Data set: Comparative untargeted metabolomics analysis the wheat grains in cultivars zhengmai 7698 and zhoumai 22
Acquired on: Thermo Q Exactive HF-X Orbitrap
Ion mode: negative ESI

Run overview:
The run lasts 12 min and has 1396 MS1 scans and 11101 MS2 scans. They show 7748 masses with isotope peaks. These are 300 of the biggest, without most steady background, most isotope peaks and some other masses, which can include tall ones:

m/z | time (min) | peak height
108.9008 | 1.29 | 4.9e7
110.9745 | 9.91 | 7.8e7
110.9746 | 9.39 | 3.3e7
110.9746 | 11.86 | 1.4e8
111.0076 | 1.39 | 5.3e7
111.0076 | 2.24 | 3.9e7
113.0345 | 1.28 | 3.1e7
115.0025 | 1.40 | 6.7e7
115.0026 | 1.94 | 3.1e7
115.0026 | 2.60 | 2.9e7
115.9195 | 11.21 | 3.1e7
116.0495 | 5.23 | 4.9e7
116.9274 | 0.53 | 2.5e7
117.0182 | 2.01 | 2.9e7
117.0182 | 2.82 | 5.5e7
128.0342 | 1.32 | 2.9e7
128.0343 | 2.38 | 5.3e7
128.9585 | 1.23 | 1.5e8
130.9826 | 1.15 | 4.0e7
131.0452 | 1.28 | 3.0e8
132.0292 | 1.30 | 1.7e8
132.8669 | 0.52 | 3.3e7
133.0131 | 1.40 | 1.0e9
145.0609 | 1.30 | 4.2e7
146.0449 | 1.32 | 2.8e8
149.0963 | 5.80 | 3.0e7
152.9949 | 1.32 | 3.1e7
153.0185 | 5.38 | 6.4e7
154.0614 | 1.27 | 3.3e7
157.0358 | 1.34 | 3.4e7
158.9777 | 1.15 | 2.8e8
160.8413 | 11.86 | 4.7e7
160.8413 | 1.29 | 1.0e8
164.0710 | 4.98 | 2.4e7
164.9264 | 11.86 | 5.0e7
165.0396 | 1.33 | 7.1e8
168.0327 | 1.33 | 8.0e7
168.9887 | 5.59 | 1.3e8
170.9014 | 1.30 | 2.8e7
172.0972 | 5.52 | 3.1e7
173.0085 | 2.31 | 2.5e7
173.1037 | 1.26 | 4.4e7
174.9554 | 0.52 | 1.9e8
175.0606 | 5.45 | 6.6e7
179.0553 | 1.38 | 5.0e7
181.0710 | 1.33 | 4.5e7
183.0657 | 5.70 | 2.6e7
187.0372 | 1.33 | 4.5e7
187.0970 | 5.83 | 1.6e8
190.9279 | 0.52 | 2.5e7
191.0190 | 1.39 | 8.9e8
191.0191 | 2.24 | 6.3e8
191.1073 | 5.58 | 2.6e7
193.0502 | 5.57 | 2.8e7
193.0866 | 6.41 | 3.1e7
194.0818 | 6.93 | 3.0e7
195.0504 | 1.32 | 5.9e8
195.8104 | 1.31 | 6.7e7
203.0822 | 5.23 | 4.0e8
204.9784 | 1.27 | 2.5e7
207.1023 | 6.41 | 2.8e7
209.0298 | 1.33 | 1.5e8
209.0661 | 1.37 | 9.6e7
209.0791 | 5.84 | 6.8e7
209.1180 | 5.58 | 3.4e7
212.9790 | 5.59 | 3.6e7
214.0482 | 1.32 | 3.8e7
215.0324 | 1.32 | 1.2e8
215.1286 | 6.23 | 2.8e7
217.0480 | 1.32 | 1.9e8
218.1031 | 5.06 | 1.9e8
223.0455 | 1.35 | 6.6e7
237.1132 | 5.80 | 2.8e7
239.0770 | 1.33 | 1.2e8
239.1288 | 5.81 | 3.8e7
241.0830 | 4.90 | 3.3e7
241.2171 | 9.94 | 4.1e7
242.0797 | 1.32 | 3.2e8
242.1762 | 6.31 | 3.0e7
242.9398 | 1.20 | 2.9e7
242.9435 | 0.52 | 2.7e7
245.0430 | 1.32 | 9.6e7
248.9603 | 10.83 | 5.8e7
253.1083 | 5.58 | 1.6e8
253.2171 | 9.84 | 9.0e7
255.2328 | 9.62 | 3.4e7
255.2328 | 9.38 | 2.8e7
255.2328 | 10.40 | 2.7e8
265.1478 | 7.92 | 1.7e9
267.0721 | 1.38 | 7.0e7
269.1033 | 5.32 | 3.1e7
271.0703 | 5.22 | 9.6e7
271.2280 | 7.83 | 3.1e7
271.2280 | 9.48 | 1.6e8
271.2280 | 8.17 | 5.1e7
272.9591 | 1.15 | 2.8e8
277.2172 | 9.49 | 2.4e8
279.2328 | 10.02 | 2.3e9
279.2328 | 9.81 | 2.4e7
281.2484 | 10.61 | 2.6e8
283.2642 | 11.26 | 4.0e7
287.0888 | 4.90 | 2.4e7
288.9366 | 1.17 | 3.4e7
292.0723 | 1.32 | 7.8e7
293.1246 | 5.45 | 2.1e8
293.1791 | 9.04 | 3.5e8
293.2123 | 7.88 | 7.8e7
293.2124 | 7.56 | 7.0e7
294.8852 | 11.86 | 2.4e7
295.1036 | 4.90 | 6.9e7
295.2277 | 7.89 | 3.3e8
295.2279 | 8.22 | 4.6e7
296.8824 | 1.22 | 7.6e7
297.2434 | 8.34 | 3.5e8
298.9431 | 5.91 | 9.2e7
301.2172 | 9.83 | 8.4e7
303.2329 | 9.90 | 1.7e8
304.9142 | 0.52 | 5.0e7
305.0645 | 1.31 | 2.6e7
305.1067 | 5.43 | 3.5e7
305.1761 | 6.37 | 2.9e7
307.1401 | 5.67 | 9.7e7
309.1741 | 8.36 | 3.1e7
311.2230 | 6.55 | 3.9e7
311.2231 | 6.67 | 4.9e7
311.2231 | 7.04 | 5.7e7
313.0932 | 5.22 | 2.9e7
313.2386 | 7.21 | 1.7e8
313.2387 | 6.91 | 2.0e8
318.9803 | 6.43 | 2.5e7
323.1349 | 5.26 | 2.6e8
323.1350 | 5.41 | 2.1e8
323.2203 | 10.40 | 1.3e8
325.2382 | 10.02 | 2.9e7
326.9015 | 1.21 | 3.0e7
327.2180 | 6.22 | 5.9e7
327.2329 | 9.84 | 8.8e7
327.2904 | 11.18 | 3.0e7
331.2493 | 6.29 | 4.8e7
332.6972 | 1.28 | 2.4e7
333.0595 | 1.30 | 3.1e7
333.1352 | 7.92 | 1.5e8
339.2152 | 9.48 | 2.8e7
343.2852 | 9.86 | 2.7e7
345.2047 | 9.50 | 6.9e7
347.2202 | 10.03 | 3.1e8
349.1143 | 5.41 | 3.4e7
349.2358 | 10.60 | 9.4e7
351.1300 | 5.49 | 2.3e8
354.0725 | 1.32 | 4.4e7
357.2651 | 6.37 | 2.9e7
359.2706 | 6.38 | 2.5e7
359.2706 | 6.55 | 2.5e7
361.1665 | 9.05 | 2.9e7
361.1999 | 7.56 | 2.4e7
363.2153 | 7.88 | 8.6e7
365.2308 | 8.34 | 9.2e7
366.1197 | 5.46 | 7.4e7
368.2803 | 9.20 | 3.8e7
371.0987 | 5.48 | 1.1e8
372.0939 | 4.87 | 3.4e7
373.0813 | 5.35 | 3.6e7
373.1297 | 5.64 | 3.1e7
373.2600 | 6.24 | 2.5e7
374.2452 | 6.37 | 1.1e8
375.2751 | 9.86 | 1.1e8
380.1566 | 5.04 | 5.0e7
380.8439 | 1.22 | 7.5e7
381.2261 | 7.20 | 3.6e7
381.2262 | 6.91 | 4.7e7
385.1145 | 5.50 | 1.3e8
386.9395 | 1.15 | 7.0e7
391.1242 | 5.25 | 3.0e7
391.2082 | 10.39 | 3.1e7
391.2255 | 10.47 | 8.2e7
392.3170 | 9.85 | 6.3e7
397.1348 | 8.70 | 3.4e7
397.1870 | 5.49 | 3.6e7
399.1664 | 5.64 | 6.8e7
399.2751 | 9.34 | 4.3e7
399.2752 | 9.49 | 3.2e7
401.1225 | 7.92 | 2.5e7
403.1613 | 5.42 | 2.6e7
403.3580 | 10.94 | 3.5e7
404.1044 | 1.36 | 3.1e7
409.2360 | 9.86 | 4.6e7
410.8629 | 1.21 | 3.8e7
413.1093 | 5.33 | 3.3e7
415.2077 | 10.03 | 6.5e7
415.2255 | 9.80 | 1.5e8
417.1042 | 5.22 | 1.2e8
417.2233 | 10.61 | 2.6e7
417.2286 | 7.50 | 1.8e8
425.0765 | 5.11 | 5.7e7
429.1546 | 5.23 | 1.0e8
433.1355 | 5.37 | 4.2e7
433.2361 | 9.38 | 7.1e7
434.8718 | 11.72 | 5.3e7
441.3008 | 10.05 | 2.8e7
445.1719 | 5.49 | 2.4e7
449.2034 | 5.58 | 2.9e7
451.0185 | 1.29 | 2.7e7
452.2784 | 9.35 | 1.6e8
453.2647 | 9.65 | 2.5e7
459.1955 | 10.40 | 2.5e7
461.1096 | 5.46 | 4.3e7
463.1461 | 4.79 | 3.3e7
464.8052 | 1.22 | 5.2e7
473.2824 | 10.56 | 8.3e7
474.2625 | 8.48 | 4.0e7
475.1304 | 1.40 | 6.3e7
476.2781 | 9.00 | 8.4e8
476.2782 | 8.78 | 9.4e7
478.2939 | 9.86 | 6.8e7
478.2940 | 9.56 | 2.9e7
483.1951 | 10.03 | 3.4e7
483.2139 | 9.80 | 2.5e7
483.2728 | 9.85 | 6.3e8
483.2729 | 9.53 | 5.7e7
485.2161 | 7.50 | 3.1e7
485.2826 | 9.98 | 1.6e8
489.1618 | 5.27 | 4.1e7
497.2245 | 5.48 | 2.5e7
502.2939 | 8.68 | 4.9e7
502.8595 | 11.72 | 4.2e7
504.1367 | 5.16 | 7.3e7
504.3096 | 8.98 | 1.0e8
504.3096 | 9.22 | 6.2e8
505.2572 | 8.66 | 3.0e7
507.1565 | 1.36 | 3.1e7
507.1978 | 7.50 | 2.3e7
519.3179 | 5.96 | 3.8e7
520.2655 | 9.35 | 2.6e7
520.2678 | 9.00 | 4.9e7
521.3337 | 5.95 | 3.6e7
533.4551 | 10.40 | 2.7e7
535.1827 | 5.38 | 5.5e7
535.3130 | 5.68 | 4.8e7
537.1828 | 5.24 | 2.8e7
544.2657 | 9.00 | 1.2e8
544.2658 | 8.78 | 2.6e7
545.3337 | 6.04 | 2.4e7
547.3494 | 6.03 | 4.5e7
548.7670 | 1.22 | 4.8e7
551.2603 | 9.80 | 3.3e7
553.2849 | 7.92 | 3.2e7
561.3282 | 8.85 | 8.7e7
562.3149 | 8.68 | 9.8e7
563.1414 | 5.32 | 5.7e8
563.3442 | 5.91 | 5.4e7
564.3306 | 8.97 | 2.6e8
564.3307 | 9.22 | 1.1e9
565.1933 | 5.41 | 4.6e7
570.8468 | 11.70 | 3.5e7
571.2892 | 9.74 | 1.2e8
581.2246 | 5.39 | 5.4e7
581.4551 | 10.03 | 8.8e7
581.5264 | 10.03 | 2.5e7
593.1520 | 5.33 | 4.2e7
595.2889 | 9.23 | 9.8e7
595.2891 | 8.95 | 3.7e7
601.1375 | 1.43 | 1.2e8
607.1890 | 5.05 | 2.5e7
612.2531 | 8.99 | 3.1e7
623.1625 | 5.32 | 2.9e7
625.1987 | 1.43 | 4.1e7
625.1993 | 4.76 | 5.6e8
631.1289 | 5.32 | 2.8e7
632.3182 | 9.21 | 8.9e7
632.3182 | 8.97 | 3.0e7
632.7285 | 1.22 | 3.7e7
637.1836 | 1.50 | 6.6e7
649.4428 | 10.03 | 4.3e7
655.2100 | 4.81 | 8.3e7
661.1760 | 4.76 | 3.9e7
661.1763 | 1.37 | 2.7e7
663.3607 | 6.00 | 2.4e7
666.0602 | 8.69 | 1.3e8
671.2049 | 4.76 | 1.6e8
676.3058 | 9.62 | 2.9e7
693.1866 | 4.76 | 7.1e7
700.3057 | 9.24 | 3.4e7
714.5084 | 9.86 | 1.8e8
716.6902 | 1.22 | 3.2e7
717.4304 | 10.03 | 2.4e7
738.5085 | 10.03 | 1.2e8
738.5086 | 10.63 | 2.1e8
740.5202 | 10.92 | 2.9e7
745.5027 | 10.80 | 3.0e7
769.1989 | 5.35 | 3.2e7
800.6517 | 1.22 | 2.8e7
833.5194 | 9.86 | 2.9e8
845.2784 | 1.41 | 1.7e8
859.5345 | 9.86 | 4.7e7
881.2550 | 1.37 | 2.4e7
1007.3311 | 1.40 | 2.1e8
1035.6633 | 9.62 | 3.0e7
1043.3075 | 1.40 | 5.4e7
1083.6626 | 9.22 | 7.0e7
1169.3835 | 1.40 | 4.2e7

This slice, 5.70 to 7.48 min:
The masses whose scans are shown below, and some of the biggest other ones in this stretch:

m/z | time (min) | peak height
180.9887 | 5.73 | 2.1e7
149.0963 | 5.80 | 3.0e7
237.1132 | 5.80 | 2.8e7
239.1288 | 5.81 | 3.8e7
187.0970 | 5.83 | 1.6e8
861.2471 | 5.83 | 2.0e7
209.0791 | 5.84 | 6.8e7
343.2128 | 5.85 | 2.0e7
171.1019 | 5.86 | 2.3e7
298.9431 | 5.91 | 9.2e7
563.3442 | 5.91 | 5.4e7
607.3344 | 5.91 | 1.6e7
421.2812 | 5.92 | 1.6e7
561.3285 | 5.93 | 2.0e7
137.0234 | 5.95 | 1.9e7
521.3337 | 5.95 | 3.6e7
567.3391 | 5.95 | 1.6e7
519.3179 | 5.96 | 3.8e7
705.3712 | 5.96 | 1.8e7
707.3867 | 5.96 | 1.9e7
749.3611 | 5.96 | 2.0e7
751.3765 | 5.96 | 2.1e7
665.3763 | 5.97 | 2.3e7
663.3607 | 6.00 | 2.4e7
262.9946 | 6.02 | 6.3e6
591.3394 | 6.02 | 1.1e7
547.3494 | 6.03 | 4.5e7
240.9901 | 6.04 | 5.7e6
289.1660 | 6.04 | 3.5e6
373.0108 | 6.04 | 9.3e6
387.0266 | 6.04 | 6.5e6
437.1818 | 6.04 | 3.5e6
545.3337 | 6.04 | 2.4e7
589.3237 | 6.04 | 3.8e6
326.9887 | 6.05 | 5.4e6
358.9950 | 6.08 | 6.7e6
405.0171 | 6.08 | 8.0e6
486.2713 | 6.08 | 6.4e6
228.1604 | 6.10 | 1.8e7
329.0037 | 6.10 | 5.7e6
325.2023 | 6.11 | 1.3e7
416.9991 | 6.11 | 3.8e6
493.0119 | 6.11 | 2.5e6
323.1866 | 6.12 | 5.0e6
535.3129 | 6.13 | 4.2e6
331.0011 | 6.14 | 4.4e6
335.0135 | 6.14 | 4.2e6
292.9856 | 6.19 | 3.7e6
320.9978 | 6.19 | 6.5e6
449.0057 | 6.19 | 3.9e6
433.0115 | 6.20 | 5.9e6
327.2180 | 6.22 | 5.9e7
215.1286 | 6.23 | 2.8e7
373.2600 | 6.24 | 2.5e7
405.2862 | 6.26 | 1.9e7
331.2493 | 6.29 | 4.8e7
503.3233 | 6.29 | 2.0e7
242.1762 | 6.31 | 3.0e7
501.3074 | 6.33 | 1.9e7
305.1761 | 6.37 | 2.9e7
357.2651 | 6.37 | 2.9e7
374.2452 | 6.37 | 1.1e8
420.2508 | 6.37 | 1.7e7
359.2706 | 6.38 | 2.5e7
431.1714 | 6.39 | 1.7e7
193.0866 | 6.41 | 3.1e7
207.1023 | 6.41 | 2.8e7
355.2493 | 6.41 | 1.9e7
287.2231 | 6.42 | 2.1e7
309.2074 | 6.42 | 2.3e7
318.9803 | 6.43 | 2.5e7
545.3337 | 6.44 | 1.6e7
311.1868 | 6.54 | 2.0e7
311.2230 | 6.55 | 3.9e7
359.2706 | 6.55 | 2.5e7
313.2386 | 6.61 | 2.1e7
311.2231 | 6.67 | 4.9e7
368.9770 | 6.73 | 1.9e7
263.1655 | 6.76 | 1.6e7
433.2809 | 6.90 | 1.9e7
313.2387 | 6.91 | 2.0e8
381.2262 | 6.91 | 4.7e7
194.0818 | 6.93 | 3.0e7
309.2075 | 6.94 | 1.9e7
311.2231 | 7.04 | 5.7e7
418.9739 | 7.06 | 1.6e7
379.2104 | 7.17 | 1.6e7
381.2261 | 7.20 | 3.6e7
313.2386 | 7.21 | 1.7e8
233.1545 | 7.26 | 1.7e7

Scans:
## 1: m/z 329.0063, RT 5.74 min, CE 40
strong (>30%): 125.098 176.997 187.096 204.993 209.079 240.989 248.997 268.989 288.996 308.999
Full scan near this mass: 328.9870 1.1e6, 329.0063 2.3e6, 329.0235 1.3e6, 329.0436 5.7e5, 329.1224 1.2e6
Precursor loses HF to 308.999. The spectrum may be mixed.

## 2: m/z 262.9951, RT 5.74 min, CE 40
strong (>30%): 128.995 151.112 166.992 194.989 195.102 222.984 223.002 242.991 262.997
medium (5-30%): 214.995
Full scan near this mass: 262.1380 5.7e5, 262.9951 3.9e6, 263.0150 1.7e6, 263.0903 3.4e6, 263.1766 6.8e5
No confident match or formula. The spectrum may be mixed.

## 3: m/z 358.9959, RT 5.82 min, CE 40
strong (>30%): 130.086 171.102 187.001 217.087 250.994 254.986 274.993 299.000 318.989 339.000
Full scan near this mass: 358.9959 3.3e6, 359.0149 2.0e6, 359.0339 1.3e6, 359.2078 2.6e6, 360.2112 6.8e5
Unknown. The spectrum may be mixed.

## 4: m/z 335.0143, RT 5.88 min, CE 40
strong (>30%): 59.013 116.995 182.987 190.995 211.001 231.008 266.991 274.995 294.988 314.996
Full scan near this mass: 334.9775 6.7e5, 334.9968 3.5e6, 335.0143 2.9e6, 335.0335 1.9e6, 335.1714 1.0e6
Not annotated. The spectrum may be mixed.

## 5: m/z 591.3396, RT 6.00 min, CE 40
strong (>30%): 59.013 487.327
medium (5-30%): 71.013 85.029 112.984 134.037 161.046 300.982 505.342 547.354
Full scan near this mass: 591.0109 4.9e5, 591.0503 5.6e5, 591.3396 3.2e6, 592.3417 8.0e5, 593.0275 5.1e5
Ion formula C29H51O12-; adduct and structure open. Another ion of the same compound would help confirm this. Estimated probability 0.93.
Annotated peaks:
  m/z 85.029 C4H5O2-
  m/z 71.013 C3H3O2-
  m/z 59.013 C2H3O2-

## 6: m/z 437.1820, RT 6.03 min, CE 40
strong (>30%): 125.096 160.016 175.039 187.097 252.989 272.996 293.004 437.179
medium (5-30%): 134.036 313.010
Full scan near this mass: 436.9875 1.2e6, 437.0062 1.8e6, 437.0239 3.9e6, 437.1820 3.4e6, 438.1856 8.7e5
Tentative composition C22H29O9-. Estimated probability 0.81. The spectrum may be mixed.
Annotated peaks:
  m/z 437.179 C22H29O9- (precursor)
  m/z 187.097 C9H15O4-
  m/z 175.039 C10H7O3-
  m/z 134.036 C8H6O2-•
  m/z 125.096 C8H13O-

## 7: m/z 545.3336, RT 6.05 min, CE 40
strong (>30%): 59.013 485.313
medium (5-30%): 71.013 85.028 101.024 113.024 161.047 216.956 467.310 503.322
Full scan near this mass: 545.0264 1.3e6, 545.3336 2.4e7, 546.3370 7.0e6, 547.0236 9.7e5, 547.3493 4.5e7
Ion formula C28H49O10-; adduct and structure open. Estimated probability 0.95.
Annotated peaks:
  m/z 113.024 C5H5O3-
  m/z 101.024 C4H5O3-
  m/z 85.028 C4H5O2-
  m/z 71.013 C3H3O2-
  m/z 59.013 C2H3O2-

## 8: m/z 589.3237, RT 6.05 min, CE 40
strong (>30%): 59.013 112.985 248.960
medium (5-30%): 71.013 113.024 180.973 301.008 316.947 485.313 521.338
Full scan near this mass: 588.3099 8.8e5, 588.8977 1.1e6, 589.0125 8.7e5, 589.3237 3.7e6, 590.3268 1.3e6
No annotation.

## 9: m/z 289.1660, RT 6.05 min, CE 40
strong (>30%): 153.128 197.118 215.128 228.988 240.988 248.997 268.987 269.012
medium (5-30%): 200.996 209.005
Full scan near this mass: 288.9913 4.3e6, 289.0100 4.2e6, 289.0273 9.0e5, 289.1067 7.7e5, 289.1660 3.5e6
Tentative composition C14H25O6-. Much of the strong signal is not assigned to this ion. The spectrum may be mixed.

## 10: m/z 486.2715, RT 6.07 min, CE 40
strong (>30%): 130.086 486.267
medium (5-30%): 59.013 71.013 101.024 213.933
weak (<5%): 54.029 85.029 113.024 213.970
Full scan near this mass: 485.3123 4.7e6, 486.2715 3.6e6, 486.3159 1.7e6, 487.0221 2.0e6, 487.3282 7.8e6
Likely formula C24H41NO9 ([M-H]-, ion C24H40NO9-). Estimated probability 0.98.
Annotated peaks:
  m/z 486.267 C24H40NO9- (precursor)
  m/z 130.086 C6H12NO2-
  m/z 113.024 C5H5O3-
  m/z 101.024 C4H5O3-
  m/z 71.013 C3H3O2-
  m/z 59.013 C2H3O2-

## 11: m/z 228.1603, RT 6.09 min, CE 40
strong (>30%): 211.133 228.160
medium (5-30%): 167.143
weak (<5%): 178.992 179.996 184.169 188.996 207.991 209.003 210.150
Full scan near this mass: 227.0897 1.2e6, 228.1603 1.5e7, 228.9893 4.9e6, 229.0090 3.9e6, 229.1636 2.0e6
Likely formula C12H23NO3 ([M-H]-, ion C12H22NO3-). Estimated probability 1.00. Likely class: Fatty Acyls.
Annotated peaks:
  m/z 228.160 C12H22NO3- (precursor)
  m/z 211.133 C12H19O3- (NH3 lost)
  m/z 167.143 C11H19O- (CH3NO2 lost)
Structure candidates for C12H23NO3 [M-H]-, most likely first:
  12-amino-12-oxododecanoic acid, NC(=O)CCCCCCCCCCC(=O)O (in silico) 12%
  not listed 88%

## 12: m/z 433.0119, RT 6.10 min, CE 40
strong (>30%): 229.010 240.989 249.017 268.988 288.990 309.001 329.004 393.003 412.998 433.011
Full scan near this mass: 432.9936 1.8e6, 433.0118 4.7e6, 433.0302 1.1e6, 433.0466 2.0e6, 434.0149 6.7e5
Not annotated. The spectrum may be mixed.

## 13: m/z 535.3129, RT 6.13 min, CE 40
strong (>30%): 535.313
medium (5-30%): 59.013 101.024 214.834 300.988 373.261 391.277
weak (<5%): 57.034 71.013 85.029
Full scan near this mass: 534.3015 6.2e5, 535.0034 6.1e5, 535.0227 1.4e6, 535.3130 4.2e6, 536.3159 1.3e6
Unknown.

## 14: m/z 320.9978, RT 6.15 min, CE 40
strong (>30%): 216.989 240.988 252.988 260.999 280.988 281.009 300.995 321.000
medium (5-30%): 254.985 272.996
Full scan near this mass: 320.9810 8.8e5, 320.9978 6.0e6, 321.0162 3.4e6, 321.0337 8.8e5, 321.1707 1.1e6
Likely metal adduct ion. Estimated probability 0.78. The spectrum may be mixed.

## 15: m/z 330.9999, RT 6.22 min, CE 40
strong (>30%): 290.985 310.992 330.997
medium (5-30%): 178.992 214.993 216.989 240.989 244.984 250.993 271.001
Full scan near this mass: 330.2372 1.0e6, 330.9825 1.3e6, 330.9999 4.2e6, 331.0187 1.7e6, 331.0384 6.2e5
Likely metal adduct ion. Estimated probability 0.56. The spectrum may be mixed.

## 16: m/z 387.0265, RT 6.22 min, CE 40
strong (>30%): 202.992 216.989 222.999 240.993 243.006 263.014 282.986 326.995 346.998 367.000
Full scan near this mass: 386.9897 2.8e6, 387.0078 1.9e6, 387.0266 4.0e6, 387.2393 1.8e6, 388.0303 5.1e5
Likely metal adduct ion. Estimated probability 0.56. The spectrum may be mixed.

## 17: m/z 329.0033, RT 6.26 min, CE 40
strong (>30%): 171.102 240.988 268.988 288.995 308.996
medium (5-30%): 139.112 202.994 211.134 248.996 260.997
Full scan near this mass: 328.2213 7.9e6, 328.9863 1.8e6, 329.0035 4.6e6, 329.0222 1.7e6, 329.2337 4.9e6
Not annotated. The spectrum may be mixed.

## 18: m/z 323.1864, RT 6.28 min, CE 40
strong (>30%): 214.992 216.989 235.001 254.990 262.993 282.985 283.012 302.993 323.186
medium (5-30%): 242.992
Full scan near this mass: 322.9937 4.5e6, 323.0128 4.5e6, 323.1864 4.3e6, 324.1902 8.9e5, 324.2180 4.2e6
Tentative composition C18H27O5-. Another ion of the same compound would help confirm this. Much of the strong signal is not assigned to this ion. The spectrum may be mixed.

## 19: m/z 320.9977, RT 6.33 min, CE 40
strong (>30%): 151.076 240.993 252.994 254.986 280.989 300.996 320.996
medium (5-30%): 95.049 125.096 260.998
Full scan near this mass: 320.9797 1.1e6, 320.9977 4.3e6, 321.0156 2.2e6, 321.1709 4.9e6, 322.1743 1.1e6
Likely metal adduct ion. Estimated probability 0.78. The spectrum may be mixed.

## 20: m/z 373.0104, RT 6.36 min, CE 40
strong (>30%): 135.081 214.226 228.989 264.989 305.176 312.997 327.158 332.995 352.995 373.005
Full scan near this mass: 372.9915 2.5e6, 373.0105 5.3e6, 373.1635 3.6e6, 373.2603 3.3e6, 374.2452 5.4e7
Unknown. The spectrum may be mixed.

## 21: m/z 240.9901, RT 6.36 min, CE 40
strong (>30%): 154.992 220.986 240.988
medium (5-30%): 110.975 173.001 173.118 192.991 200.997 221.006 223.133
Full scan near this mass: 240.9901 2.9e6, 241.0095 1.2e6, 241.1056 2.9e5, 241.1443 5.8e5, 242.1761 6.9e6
Unknown.

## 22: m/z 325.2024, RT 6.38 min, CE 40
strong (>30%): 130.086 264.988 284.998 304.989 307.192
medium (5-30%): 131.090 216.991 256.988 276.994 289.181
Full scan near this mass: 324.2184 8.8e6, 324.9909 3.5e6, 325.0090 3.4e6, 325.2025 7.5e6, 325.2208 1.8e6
Unassigned. The spectrum may be mixed.

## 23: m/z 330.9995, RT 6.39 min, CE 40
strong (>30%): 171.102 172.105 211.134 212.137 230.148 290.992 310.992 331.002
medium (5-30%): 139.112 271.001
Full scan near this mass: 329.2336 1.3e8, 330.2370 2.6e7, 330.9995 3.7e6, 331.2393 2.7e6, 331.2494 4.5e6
No confident match or formula. The spectrum may be mixed.

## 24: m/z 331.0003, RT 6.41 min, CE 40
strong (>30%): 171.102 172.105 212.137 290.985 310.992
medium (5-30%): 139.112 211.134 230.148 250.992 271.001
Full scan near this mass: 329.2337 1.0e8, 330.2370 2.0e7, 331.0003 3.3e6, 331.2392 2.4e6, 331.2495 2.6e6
Precursor loses HF to 310.992. The spectrum may be mixed.

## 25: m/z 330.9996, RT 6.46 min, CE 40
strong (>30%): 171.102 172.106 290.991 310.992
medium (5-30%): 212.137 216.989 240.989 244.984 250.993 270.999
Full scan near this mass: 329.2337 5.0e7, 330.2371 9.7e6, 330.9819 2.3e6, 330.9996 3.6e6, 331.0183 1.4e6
Precursor loses HF to 310.992. The spectrum may be mixed.

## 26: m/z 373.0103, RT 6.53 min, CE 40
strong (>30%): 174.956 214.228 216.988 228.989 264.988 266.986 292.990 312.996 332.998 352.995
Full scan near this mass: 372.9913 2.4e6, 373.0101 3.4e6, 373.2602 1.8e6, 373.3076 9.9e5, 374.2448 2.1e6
Not annotated. The spectrum may be mixed.

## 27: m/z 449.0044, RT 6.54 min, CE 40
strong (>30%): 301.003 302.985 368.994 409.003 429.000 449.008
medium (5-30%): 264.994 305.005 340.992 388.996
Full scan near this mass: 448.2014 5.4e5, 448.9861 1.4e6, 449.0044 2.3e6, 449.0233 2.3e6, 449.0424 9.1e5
Likely metal adduct ion. Estimated probability 0.58. The spectrum may be mixed.

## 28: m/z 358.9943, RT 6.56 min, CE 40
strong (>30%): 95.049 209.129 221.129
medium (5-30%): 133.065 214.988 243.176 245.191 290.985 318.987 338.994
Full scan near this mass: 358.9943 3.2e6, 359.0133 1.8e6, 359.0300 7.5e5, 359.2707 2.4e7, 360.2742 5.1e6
No confident match or formula. The spectrum may be mixed.

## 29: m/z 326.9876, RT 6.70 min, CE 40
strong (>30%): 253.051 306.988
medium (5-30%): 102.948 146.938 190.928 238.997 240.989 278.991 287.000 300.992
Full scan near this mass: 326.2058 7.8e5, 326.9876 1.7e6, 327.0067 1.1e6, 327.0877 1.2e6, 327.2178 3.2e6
No annotation. The spectrum may be mixed.

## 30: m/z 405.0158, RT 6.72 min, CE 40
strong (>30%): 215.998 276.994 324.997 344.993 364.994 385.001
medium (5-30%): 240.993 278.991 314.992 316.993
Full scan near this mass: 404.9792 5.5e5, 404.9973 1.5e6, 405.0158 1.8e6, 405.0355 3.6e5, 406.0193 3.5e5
Precursor loses C2H4O2 to 344.993. The spectrum may be mixed.

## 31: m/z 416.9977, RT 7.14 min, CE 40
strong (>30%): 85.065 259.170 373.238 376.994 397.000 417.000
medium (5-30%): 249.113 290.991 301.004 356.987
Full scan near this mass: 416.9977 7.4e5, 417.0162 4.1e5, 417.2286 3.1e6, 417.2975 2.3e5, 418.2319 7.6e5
Tentative composition C14H8F7N2OS2-. Another ion of the same compound would help confirm this. The spectrum may be mixed.

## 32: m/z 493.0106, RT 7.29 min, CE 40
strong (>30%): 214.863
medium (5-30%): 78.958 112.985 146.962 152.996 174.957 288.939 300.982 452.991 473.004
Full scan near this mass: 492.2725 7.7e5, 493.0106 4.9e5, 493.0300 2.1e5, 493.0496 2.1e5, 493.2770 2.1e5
Likely inorganic or metal-containing ion. Estimated probability 0.65. The spectrum may be mixed.

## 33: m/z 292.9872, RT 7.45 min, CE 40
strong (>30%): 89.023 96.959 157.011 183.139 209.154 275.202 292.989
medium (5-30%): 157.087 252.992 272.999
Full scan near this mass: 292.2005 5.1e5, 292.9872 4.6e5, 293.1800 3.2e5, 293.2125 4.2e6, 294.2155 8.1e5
Unassigned. The spectrum may be mixed.

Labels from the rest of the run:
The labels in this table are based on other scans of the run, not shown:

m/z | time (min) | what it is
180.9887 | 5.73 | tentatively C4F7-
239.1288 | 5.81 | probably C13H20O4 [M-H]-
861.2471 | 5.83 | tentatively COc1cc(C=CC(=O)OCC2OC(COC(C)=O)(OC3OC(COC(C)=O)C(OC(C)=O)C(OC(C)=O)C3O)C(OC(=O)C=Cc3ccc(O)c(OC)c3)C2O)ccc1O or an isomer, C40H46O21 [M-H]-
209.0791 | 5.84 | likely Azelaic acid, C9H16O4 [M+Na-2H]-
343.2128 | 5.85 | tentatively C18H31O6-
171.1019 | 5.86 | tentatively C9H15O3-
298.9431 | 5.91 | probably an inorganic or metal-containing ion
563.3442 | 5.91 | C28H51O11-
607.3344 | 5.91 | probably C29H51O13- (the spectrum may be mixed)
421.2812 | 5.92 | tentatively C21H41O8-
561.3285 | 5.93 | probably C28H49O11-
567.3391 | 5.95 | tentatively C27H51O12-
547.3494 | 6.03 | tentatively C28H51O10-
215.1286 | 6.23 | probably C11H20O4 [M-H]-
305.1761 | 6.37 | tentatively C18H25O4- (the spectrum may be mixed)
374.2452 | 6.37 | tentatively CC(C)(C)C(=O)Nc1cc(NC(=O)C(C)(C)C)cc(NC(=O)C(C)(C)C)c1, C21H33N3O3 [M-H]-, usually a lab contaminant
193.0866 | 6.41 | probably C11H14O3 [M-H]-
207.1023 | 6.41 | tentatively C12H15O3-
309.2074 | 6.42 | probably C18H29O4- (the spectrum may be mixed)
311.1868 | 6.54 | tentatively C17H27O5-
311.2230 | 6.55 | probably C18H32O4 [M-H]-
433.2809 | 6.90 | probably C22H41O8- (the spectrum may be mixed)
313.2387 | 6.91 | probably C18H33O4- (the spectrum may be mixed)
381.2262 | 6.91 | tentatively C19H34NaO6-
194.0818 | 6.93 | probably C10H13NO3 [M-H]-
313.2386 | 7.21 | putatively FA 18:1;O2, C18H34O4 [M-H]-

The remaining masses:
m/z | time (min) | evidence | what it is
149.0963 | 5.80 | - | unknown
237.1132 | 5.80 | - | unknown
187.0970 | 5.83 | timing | probably [M-H]- of the molecule that gives 209.0791 (likely Azelaic acid)
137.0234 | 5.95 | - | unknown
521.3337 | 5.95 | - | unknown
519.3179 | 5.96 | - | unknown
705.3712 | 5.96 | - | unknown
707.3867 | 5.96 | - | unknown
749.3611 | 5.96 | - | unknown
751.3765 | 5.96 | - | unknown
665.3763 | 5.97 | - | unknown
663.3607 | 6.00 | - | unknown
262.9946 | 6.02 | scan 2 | unknown
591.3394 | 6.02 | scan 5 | probably C29H51O12-
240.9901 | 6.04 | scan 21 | unknown
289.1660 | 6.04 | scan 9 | tentatively C14H25O6- (the spectrum may be mixed)
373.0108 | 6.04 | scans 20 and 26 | unknown
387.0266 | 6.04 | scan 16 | probably a metal adduct ion
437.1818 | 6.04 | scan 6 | tentatively C22H29O9- (the spectrum may be mixed)
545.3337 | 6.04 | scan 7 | C28H49O10-
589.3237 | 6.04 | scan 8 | unknown
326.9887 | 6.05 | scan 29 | unknown
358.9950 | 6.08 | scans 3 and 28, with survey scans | probably an isotope peak of 356.9986
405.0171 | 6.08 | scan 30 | unknown
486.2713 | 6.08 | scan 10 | probably C24H41NO9 [M-H]-
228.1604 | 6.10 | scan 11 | probably C12H23NO3 [M-H]-
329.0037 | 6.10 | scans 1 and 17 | unknown
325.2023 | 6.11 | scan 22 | unknown
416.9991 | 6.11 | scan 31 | tentatively C14H8F7N2OS2- (the spectrum may be mixed)
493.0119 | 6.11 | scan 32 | probably an inorganic or metal-containing ion
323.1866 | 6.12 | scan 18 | tentatively C18H27O5- (the spectrum may be mixed)
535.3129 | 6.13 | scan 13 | unknown
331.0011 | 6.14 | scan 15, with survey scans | probably an isotope peak of 329.0037
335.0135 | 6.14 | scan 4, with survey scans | probably an isotope peak of 333.0176
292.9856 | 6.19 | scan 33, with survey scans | probably an isotope peak of 290.9877
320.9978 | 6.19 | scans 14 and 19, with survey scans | probably an isotope peak of 319.0014
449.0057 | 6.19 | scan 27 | probably a metal adduct ion
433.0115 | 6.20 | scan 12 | unknown
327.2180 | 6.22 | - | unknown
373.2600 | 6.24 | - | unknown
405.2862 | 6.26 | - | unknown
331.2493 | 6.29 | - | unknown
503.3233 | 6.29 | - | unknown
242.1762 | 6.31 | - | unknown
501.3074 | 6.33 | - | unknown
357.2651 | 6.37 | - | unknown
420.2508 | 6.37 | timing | probably [M+HCOO]- of the molecule that gives 374.2452 (C21H33N3O3), usually a lab contaminant
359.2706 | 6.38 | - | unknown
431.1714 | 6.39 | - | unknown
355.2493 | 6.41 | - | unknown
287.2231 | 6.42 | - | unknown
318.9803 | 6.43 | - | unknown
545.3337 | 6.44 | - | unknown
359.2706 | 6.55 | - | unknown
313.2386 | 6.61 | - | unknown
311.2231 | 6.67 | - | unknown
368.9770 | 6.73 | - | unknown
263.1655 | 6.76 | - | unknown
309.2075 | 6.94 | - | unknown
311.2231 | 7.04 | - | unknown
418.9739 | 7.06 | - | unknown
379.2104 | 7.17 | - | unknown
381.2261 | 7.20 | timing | probably [M-H+HCOONa]- of the molecule that gives 313.2386 (putatively FA 18:1;O2)
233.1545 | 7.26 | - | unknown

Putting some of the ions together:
- At 5.84 min, 2 masses probably come from one molecule, likely Azelaic acid (C9H16O4): 209.0791 [M+Na-2H]- and 187.0970 [M-H]-.
- At 6.37 min, 2 masses probably come from one molecule, tentatively CC(C)(C)C(=O)Nc1cc(NC(=O)C(C)(C)C)cc(NC(=O)C(C)(C)C)c1 (C21H33N3O3), usually a lab contaminant: 374.2452 [M-H]- and 420.2508 [M+HCOO]-.
- At 7.21 min, 2 masses probably come from one molecule, putatively FA 18:1;O2 (C18H34O4): 313.2386 [M-H]- and 381.2261 [M-H+HCOONa]-.